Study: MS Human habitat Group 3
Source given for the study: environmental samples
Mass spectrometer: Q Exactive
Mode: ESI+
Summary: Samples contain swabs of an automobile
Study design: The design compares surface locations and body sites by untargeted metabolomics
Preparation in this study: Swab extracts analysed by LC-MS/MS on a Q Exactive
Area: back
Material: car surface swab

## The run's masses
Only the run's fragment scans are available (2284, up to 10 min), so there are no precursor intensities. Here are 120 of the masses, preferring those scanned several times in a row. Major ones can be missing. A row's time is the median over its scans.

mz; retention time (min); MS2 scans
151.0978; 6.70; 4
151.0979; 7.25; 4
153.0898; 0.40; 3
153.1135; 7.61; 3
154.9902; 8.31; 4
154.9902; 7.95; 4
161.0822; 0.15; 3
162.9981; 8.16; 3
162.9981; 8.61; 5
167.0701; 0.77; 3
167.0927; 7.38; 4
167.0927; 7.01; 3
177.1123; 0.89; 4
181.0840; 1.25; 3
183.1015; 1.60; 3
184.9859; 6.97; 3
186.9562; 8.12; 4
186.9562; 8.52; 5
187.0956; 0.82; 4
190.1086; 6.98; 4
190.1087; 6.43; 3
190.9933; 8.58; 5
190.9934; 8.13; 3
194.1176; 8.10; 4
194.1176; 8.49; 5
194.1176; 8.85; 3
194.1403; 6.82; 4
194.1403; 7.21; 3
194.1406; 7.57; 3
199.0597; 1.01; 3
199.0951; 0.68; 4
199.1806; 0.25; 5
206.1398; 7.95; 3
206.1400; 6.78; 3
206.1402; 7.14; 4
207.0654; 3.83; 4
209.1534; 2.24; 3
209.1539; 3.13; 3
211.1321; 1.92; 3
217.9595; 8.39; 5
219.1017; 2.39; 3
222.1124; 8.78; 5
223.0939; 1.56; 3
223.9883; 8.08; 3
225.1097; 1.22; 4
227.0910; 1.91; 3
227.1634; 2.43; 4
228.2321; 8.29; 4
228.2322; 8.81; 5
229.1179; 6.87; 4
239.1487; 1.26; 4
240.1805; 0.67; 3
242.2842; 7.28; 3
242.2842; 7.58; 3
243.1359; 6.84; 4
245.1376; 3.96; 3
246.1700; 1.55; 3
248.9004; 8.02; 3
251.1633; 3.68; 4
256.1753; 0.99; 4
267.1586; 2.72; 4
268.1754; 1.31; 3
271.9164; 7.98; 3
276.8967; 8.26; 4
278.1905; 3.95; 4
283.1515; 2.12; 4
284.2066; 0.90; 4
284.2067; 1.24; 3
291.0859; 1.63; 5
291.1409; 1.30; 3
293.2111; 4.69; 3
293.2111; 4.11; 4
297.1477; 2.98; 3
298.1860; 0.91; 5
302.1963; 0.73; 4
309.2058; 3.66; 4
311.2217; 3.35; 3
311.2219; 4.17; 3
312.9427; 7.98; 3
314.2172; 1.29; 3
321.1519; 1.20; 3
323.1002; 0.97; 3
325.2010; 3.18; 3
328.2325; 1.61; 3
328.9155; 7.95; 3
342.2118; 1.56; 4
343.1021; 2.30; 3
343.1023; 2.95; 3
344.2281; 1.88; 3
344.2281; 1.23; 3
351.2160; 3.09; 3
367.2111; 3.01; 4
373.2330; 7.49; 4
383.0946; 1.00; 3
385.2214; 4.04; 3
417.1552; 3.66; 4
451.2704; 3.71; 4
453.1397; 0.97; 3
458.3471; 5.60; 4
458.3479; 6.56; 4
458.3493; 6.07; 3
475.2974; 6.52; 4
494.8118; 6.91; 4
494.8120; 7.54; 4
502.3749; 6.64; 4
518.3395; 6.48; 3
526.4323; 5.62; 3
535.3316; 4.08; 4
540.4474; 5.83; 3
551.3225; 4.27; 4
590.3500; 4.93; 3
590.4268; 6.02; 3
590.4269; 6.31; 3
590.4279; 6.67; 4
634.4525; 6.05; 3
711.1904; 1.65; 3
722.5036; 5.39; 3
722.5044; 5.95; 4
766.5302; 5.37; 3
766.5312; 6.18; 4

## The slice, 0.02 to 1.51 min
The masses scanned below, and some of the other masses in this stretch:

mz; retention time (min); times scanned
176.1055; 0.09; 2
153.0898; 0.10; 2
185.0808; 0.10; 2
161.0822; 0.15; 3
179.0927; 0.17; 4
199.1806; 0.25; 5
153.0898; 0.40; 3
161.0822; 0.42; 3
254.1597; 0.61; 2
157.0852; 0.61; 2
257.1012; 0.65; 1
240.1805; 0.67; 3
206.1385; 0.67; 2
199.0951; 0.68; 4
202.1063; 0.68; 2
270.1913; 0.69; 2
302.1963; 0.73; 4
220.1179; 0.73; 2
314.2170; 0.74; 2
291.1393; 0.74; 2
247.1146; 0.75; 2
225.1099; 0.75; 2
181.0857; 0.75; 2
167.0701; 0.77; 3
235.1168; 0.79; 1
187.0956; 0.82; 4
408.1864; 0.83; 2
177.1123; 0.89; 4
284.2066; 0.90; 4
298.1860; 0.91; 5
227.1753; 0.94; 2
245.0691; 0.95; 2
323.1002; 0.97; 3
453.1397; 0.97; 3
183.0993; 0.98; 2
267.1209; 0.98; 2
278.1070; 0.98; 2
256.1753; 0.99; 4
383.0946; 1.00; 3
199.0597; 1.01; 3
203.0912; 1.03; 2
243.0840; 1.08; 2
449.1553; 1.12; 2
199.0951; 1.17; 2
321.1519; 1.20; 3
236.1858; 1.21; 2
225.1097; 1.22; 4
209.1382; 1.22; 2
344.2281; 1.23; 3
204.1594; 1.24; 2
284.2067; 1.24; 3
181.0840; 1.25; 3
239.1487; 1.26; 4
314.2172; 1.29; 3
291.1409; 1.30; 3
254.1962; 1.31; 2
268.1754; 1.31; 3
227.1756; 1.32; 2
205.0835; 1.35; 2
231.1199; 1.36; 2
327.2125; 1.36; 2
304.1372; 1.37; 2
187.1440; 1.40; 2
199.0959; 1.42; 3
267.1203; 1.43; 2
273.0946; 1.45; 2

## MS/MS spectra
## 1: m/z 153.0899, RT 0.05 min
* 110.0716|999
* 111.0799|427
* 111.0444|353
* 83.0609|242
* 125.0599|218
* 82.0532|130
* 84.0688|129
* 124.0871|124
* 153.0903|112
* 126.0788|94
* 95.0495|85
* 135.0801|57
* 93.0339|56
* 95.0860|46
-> Neutral losses: C2H4 to 125.0599, C2H2O to 111.0799, C3H6 to 111.0444. Fragments with one fitting formula: 124.0871 C6H10N3+, 111.0444 C6H7O2+, 95.0495 C6H7O+, 93.0339 C6H5O+, 83.0609 C4H7N2+.

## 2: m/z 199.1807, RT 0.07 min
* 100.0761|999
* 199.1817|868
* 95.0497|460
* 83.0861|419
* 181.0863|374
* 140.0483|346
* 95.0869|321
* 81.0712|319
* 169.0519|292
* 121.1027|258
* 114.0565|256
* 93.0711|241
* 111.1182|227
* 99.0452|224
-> Best ion formula, uncertain: C11H23N2O+. This spectrum alone may not be enough to confirm it.

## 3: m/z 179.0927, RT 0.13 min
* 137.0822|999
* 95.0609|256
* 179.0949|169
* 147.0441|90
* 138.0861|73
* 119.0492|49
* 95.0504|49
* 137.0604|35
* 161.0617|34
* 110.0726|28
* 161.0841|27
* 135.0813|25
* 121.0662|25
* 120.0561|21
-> Ion C8H11N4O+, likely [M+H]+ of C8H10N4O; structure open. A better scan would help confirm this.
Peak formulas, by exact mass: 95.0609 C5H7N2+ (C3H4N2O lost) | 137.0822 C6H9N4+ (C2H2O lost) | 179.0949 C8H11N4O+ precursor

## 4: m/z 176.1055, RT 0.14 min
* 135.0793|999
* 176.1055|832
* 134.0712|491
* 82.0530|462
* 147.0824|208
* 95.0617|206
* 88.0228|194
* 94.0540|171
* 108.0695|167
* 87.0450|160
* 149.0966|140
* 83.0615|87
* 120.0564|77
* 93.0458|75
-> Best ion formula, uncertain: C9H15NNaO+. This ion alone may not settle the call.

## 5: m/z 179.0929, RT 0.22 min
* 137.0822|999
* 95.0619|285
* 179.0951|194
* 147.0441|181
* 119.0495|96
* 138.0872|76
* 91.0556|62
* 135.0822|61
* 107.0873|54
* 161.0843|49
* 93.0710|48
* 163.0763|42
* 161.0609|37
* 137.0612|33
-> Best ion formula, uncertain: C8H11N4O+. A better scan would help confirm this.
Peak formulas, by exact mass: 137.0822 C6H9N4+ (C2H2O lost) | 179.0951 C8H11N4O+ precursor

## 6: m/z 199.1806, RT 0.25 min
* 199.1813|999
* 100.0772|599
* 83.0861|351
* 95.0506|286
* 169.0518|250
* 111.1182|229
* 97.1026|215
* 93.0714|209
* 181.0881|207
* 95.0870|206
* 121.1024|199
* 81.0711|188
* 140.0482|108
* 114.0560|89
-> Best ion formula, uncertain: C11H23N2O+. This spectrum alone may not be enough to confirm it.

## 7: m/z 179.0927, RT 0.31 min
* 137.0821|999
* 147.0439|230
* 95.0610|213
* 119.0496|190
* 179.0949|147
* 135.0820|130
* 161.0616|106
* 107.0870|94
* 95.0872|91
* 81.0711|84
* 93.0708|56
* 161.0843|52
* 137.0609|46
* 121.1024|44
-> Best ion formula, uncertain: C8H11N4O+. A better scan would help confirm this.
Peak formulas, by exact mass: 95.0610 C5H7N2+ (C3H4N2O lost) | 137.0821 C6H9N4+ (C2H2O lost) | 147.0439 C7H5N3O+• | 179.0949 C8H11N4O+ precursor

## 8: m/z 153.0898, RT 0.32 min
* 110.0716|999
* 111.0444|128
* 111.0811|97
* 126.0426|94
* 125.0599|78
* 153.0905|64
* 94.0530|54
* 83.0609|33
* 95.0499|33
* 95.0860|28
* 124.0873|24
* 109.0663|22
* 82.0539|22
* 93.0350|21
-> Ion C9H13O2+, likely [M+H]+ of C9H12O2; structure open.

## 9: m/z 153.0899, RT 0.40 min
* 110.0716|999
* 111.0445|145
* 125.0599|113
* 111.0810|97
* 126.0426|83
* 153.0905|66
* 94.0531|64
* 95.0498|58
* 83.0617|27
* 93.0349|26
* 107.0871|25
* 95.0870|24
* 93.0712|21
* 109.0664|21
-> Ion C9H13O2+, likely [M+H]+ of C9H12O2; structure open.

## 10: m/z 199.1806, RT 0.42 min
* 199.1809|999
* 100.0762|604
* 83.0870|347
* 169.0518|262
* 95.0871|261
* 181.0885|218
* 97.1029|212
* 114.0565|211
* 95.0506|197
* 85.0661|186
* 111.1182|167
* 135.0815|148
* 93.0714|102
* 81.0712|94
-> Likely inorganic or metal-containing ion. A better scan would help confirm this.

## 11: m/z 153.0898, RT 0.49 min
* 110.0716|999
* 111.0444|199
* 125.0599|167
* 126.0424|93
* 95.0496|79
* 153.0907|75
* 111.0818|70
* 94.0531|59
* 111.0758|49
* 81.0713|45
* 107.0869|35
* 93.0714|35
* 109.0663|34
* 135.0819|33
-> Neutral losses: C2H4 to 125.0599, C3H6 to 111.0444. Fragments with one fitting formula: 125.0599 C7H9O2+, 111.0444 C6H7O2+, 95.0496 C6H7O+.

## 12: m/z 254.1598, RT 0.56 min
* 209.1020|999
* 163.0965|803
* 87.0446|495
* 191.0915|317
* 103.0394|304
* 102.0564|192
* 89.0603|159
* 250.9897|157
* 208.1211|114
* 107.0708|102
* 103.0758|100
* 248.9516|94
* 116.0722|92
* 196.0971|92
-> Ion C10H24NO6+, likely [M+NH4]+ of C10H20O6; structure open.
Peak formulas, by exact mass: 87.0446 C4H7O2+ | 89.0603 C4H9O2+ (C6H15NO4 lost) | 103.0394 C4H7O3+ | 103.0758 C5H11O2+ (C5H13NO4 lost) | 107.0708 C4H11O3+ (C6H13NO3 lost) | 163.0965 C7H15O4+ (C3H9NO2 lost) | 191.0915 C8H15O5+ | 209.1020 C8H17O6+ (C2H7N lost)

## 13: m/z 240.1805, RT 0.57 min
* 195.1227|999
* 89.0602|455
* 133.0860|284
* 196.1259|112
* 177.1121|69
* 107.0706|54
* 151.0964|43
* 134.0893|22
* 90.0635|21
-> [M+NH4]+ of C10H22O5, probably 3,6,9,12-Tetraoxatetradecan-1-ol, CCOCCOCCOCCOCCO. Class: Organooxygen compounds.
Peak formulas, by exact mass: 89.0602 C4H9O2+ | 107.0706 C4H11O3+ from *OCCOCCO | 151.0964 C6H15O4+ from *OCCOCCOCCO | 177.1121 C8H17O4+ | 195.1227 C8H19O5+ (C2H7N lost)
Structure candidates for C10H22O5 [M+NH4]+, most likely first: 3,6,9,12-Tetraoxatetradecan-1-ol, CCOCCOCCOCCOCCO: 0.73 | other: 0.27

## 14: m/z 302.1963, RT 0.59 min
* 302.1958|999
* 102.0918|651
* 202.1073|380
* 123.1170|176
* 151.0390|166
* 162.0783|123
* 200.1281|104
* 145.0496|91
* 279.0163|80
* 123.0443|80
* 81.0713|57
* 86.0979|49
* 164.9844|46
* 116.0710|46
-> Best ion formula, uncertain: C15H28NO5+.
Peak formulas, by exact mass: 102.0918 C5H12NO+ | 116.0710 C5H10NO2+ (C10H18O3 lost) | 123.0443 C7H7O2+ | 123.1170 C9H15+ (C6H13NO5 lost) | 145.0496 C6H9O4+ (C9H19NO lost) | 151.0390 C8H7O3+ | 200.1281 C10H18NO3+ (C5H10O2 lost) | 202.1073 C9H16NO4+ (C6H12O lost) | 302.1958 C15H28NO5+ precursor
Structure candidates for C15H27NO5 [M+H]+, most likely first: CC1(C)CC(O)CC(C)(C)N1CCOC(=O)CCC(=O)O: 0.41 | CC1(C)CC(OC(=O)CCC(=O)O)CC(C)(C)N1CCO: 0.08 | other: 0.51

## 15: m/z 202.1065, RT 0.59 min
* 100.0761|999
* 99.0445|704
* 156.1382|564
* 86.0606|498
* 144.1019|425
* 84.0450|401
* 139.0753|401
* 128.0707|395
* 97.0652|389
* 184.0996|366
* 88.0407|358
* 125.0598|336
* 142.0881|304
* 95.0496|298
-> Best ion formula, uncertain: C9H16NO4+.
Peak formulas, by exact mass: 84.0450 C4H6NO+ (C5H10O3 lost) | 86.0606 C4H8NO+ (C5H8O3 lost) | 95.0496 C6H7O+ (C3H9NO3 lost) | 97.0652 C6H9O+ (C3H7NO3 lost) | 99.0445 C5H7O2+ (C4H9NO2 lost) | 100.0761 C5H10NO+ (C4H6O3 lost) | 125.0598 C7H9O2+ (C2H7NO2 lost) | 128.0707 C6H10NO2+ (C3H6O2 lost) | 139.0753 C8H11O2+ (CH5NO2 lost) | 144.1019 C7H14NO2+ (C2H2O2 lost)

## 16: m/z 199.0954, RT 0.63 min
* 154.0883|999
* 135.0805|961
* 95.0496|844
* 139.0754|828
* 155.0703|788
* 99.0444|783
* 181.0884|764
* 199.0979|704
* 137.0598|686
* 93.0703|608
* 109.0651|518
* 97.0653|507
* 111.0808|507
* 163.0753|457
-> Ion C10H15O4+, likely [M+H]+ of C10H14O4; structure open. A better scan would help confirm this.
Peak formulas, by exact mass: 93.0703 C7H9+ (C3H6O4 lost) | 95.0496 C6H7O+ (C4H8O3 lost) | 97.0653 C6H9O+ (C4H6O3 lost) | 99.0444 C5H7O2+ (C5H8O2 lost) | 109.0651 C7H9O+ (C3H6O3 lost) | 111.0808 C7H11O+ (C3H4O3 lost) | 137.0598 C8H9O2+ (C2H6O2 lost) | 139.0754 C8H11O2+ (C2H4O2 lost) | 155.0703 C8H11O3+ (C2H4O lost) | 163.0753 C10H11O2+ (2 H2O lost) | 199.0979 C10H15O4+ precursor

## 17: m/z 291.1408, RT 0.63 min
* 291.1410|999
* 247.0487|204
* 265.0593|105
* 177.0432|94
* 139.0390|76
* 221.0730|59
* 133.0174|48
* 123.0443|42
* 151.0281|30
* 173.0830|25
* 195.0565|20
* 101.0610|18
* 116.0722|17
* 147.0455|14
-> Best ion formula, uncertain: C11H24NaO7+. This ion alone may not settle the call.

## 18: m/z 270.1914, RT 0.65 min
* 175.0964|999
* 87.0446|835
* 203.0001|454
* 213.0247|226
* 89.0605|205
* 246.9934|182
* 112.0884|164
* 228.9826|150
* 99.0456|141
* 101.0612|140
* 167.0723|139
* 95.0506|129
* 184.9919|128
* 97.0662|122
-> Best ion formula, uncertain: C11H28NO6+. A better scan would help confirm this.

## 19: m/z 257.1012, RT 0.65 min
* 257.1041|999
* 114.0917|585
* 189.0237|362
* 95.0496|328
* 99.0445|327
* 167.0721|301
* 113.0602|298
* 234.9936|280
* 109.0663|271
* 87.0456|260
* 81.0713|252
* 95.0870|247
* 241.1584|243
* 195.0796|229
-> Neutral losses: C6H10O5 to 95.0496. Fragments with one fitting formula: 114.0917 C6H12NO+, 113.0602 C6H9O2+, 99.0445 C5H7O2+, 95.0496 C6H7O+.

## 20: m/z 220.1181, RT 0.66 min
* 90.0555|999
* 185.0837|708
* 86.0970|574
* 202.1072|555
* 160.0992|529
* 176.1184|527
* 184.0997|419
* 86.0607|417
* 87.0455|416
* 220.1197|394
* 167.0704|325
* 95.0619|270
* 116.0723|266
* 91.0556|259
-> Tentatively pantothenic acid, CC(C)(CO)C(O)C(=O)NCCC(=O)O (C9H17NO5, [M+H]+).

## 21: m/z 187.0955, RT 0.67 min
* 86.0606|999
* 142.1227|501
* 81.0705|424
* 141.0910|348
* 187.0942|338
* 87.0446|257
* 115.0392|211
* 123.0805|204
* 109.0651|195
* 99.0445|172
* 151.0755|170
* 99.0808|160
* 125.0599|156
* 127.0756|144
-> Ion C9H15O4+, likely [M+H]+ of C9H14O4; structure open. A better scan would help confirm this.
Peak formulas, by exact mass: 81.0705 C6H9+ (C3H6O4 lost) | 87.0446 C4H7O2+ (C5H8O2 lost) | 99.0445 C5H7O2+ (C4H8O2 lost) | 99.0808 C6H11O+ (C3H4O3 lost) | 109.0651 C7H9O+ (C2H6O3 lost) | 115.0392 C5H7O3+ (C4H8O lost) | 125.0599 C7H9O2+ (C2H6O2 lost) | 127.0756 C7H11O2+ (C2H4O2 lost) | 141.0910 C8H13O2+ (CH2O2 lost) | 151.0755 C9H11O2+ (2 H2O lost)

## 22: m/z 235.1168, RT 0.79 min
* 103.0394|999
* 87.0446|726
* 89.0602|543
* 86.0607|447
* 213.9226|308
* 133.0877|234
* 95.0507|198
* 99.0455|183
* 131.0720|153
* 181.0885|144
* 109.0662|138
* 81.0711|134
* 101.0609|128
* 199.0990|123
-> Best ion formula, uncertain: C10H19O6+. This spectrum alone may not be enough to confirm it.

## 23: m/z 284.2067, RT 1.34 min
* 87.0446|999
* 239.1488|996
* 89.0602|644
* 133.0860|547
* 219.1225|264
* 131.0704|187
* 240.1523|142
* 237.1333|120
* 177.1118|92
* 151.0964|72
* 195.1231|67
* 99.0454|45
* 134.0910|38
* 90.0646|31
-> Best ion formula, uncertain: C12H30NO6+.
Peak formulas, by exact mass: 87.0446 C4H7O2+ | 89.0602 C4H9O2+ | 131.0704 C6H11O3+ | 151.0964 C6H15O4+ (C6H15NO2 lost) | 195.1231 C8H19O5+ (C4H11NO lost) | 239.1488 C10H23O6+ (C2H7N lost)
Structure candidates for C12H26O6 [M+NH4]+, most likely first: 3,6,9,12,15-Pentaoxaheptadecan-1-ol, CCOCCOCCOCCOCCOCCO: 0.18 | CCOC(COCCOCCOCCO)OCC (in silico): 0.03 | other: 0.79

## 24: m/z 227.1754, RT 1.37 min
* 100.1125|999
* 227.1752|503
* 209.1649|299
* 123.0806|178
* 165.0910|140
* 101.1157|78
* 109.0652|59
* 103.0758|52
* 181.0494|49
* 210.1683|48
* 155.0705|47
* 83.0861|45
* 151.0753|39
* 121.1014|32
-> Ion C12H23N2O2+, likely [M+H]+ of C12H22N2O2; structure open.
Peak formulas, by exact mass: 83.0861 C6H11+ (C6H12N2O2 lost) | 100.1125 C6H14N+ (C6H9NO2 lost) | 103.0758 C5H11O2+ (C7H12N2 lost) | 109.0652 C7H9O+ (C5H14N2O lost) | 209.1649 C12H21N2O+ (H2O lost) | 227.1752 C12H23N2O2+ precursor
Structure candidates for C12H22N2O2 [M+H]+, most likely first: 1,8-diazacyclotetradecane-2,7-dione, O=C1CCCCC(=O)NCCCCCCN1: 0.36 | other: 0.64

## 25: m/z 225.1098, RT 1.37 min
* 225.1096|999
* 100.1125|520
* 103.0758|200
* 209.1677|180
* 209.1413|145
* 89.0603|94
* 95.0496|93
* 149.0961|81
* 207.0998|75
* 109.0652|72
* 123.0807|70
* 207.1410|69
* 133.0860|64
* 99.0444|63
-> Ion C10H18NaO4+, likely [M+Na]+ of C10H18O4; structure open.

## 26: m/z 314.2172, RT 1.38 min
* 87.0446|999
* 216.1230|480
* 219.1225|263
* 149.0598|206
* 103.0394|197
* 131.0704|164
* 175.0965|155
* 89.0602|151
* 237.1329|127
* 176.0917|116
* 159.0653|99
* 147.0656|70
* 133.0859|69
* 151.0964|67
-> Best ion formula, uncertain: C13H32NO7+. This spectrum alone may not be enough to confirm it.
Peak formulas, by exact mass: 87.0446 C4H7O2+ | 89.0602 C4H9O2+ | 103.0394 C4H7O3+ | 131.0704 C6H11O3+ | 147.0656 C6H11O4+ | 149.0598 C9H9O2+ | 151.0964 C6H15O4+ (C7H17NO3 lost) | 159.0653 C7H11O4+ | 216.1230 C10H18NO4+ | 219.1225 C10H19O5+ | 237.1329 C10H21O6+

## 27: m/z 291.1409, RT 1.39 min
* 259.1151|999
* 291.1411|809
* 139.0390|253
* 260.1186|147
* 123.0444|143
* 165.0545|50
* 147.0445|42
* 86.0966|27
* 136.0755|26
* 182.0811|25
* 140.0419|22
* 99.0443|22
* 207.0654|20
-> Best ion formula, uncertain: C11H24NaO7+. This ion alone may not settle the call.
Peak formulas, by exact mass: 123.0444 C7H7O2+ | 139.0390 C7H7O3+ | 259.1151 C10H20NaO6+ (CH4O lost) | 291.1411 C11H24NaO7+ precursor

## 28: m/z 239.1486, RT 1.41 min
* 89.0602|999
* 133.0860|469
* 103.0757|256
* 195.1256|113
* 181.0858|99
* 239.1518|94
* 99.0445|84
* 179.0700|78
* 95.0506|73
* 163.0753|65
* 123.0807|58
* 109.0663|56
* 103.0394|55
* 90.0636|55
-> [M+H]+ of C10H22O6; a weak lead is pentaethylene glycol, OCCOCCOCCOCCOCCO or something close to it.
Peak formulas, by exact mass: 89.0602 C4H9O2+ (C6H14O4 lost) | 99.0445 C5H7O2+ | 103.0394 C4H7O3+ | 103.0757 C5H11O2+ (C5H12O4 lost) | 239.1518 C10H23O6+ precursor
Structure candidates for C10H22O6 [M+H]+, most likely first: pentaethylene glycol, OCCOCCOCCOCCOCCO: 0.43 | other: 0.57

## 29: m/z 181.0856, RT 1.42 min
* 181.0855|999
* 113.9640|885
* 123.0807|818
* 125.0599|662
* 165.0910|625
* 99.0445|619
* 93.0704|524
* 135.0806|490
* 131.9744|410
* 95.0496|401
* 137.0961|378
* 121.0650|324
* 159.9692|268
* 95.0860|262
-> Best ion formula, uncertain: C10H13O3+.
Peak formulas, by exact mass: 93.0704 C7H9+ (C3H4O3 lost) | 95.0496 C6H7O+ (C4H6O2 lost) | 95.0860 C7H11+ (C3H2O3 lost) | 99.0445 C5H7O2+ (C5H6O lost) | 121.0650 C8H9O+ (C2H4O2 lost) | 125.0599 C7H9O2+ (C3H4O lost) | 137.0961 C9H13O+ (CO2 lost) | 181.0855 C10H13O3+ precursor

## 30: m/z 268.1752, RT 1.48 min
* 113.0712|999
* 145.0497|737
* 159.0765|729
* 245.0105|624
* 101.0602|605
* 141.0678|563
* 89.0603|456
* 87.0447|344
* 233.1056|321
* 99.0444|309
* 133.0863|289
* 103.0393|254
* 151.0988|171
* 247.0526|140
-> Ion C11H26NO6+, likely [M+NH4]+ of C11H22O6; structure open.

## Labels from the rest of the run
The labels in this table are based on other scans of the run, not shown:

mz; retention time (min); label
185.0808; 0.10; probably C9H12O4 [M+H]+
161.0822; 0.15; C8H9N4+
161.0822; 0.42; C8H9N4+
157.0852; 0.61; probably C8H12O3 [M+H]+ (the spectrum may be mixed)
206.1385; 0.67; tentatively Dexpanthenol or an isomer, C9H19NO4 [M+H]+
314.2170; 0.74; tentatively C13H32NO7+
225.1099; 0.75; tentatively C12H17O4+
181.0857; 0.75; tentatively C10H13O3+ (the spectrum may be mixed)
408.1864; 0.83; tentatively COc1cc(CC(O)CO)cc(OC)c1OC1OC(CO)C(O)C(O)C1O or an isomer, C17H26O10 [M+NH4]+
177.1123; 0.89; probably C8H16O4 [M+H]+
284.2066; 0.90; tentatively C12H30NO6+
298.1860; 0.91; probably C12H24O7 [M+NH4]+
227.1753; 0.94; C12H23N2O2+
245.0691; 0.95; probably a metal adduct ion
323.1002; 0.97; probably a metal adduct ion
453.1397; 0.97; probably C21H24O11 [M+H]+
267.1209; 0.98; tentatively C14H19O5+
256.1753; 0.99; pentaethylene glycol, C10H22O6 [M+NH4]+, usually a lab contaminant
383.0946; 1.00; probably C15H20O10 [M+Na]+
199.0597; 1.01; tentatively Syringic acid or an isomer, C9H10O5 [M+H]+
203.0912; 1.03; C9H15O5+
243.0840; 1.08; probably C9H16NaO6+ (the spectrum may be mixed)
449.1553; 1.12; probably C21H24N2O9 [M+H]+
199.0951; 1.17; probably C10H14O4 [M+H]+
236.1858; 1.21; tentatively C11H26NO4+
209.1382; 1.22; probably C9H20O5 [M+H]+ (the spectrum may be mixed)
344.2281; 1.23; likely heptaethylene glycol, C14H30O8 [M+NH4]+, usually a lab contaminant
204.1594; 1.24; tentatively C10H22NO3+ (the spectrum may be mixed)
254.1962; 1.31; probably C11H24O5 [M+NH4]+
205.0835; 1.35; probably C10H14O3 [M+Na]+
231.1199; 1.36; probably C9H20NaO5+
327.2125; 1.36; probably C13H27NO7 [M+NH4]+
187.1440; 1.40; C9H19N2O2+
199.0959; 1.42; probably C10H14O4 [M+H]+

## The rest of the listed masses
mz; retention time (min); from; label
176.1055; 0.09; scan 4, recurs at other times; tentatively C9H15NNaO+ (perhaps background, or a peak's tail)
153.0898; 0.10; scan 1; not assigned
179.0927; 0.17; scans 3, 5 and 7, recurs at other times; probably C8H10N4O [M+H]+ (perhaps background, or a peak's tail)
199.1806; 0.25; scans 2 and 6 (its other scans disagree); tentatively C11H23N2O+
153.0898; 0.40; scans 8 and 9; probably C9H12O2 [M+H]+
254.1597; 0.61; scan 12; probably C10H20O6 [M+NH4]+
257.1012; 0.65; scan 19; not assigned
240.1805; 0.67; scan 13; likely 3,6,9,12-Tetraoxatetradecan-1-ol, C10H22O5 [M+NH4]+, usually a lab contaminant
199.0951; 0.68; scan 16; probably C10H14O4 [M+H]+
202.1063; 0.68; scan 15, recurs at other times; tentatively C9H16NO4+ (perhaps background, or a peak's tail)
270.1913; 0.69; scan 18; tentatively C11H28NO6+
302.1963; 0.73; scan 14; tentatively C15H28NO5+
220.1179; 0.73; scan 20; tentatively pantothenic acid, C9H17NO5 [M+H]+
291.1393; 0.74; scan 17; tentatively C11H24NaO7+
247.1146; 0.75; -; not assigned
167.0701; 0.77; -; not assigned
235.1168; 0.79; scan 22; tentatively C10H19O6+
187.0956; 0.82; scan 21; probably C9H14O4 [M+H]+
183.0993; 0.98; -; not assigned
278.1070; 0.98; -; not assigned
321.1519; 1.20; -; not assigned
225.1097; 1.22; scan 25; probably C10H18O4 [M+Na]+
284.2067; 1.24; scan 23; tentatively C12H30NO6+
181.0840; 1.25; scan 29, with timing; probably [M+H-H2O]+ of the molecule that gives 199.0951 (C10H14O4)
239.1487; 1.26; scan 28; tentatively pentaethylene glycol or an isomer, C10H22O6 [M+H]+, usually a lab contaminant
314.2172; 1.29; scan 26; tentatively C13H32NO7+
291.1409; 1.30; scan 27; tentatively C11H24NaO7+
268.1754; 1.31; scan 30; probably C11H22O6 [M+NH4]+
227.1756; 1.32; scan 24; probably C12H22N2O2 [M+H]+
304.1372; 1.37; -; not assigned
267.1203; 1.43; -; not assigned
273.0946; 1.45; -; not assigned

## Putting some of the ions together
- At 1.17 min, 2 masses probably come from one molecule, C10H14O4: 199.0951 [M+H]+ and 181.0840 [M+H-H2O]+.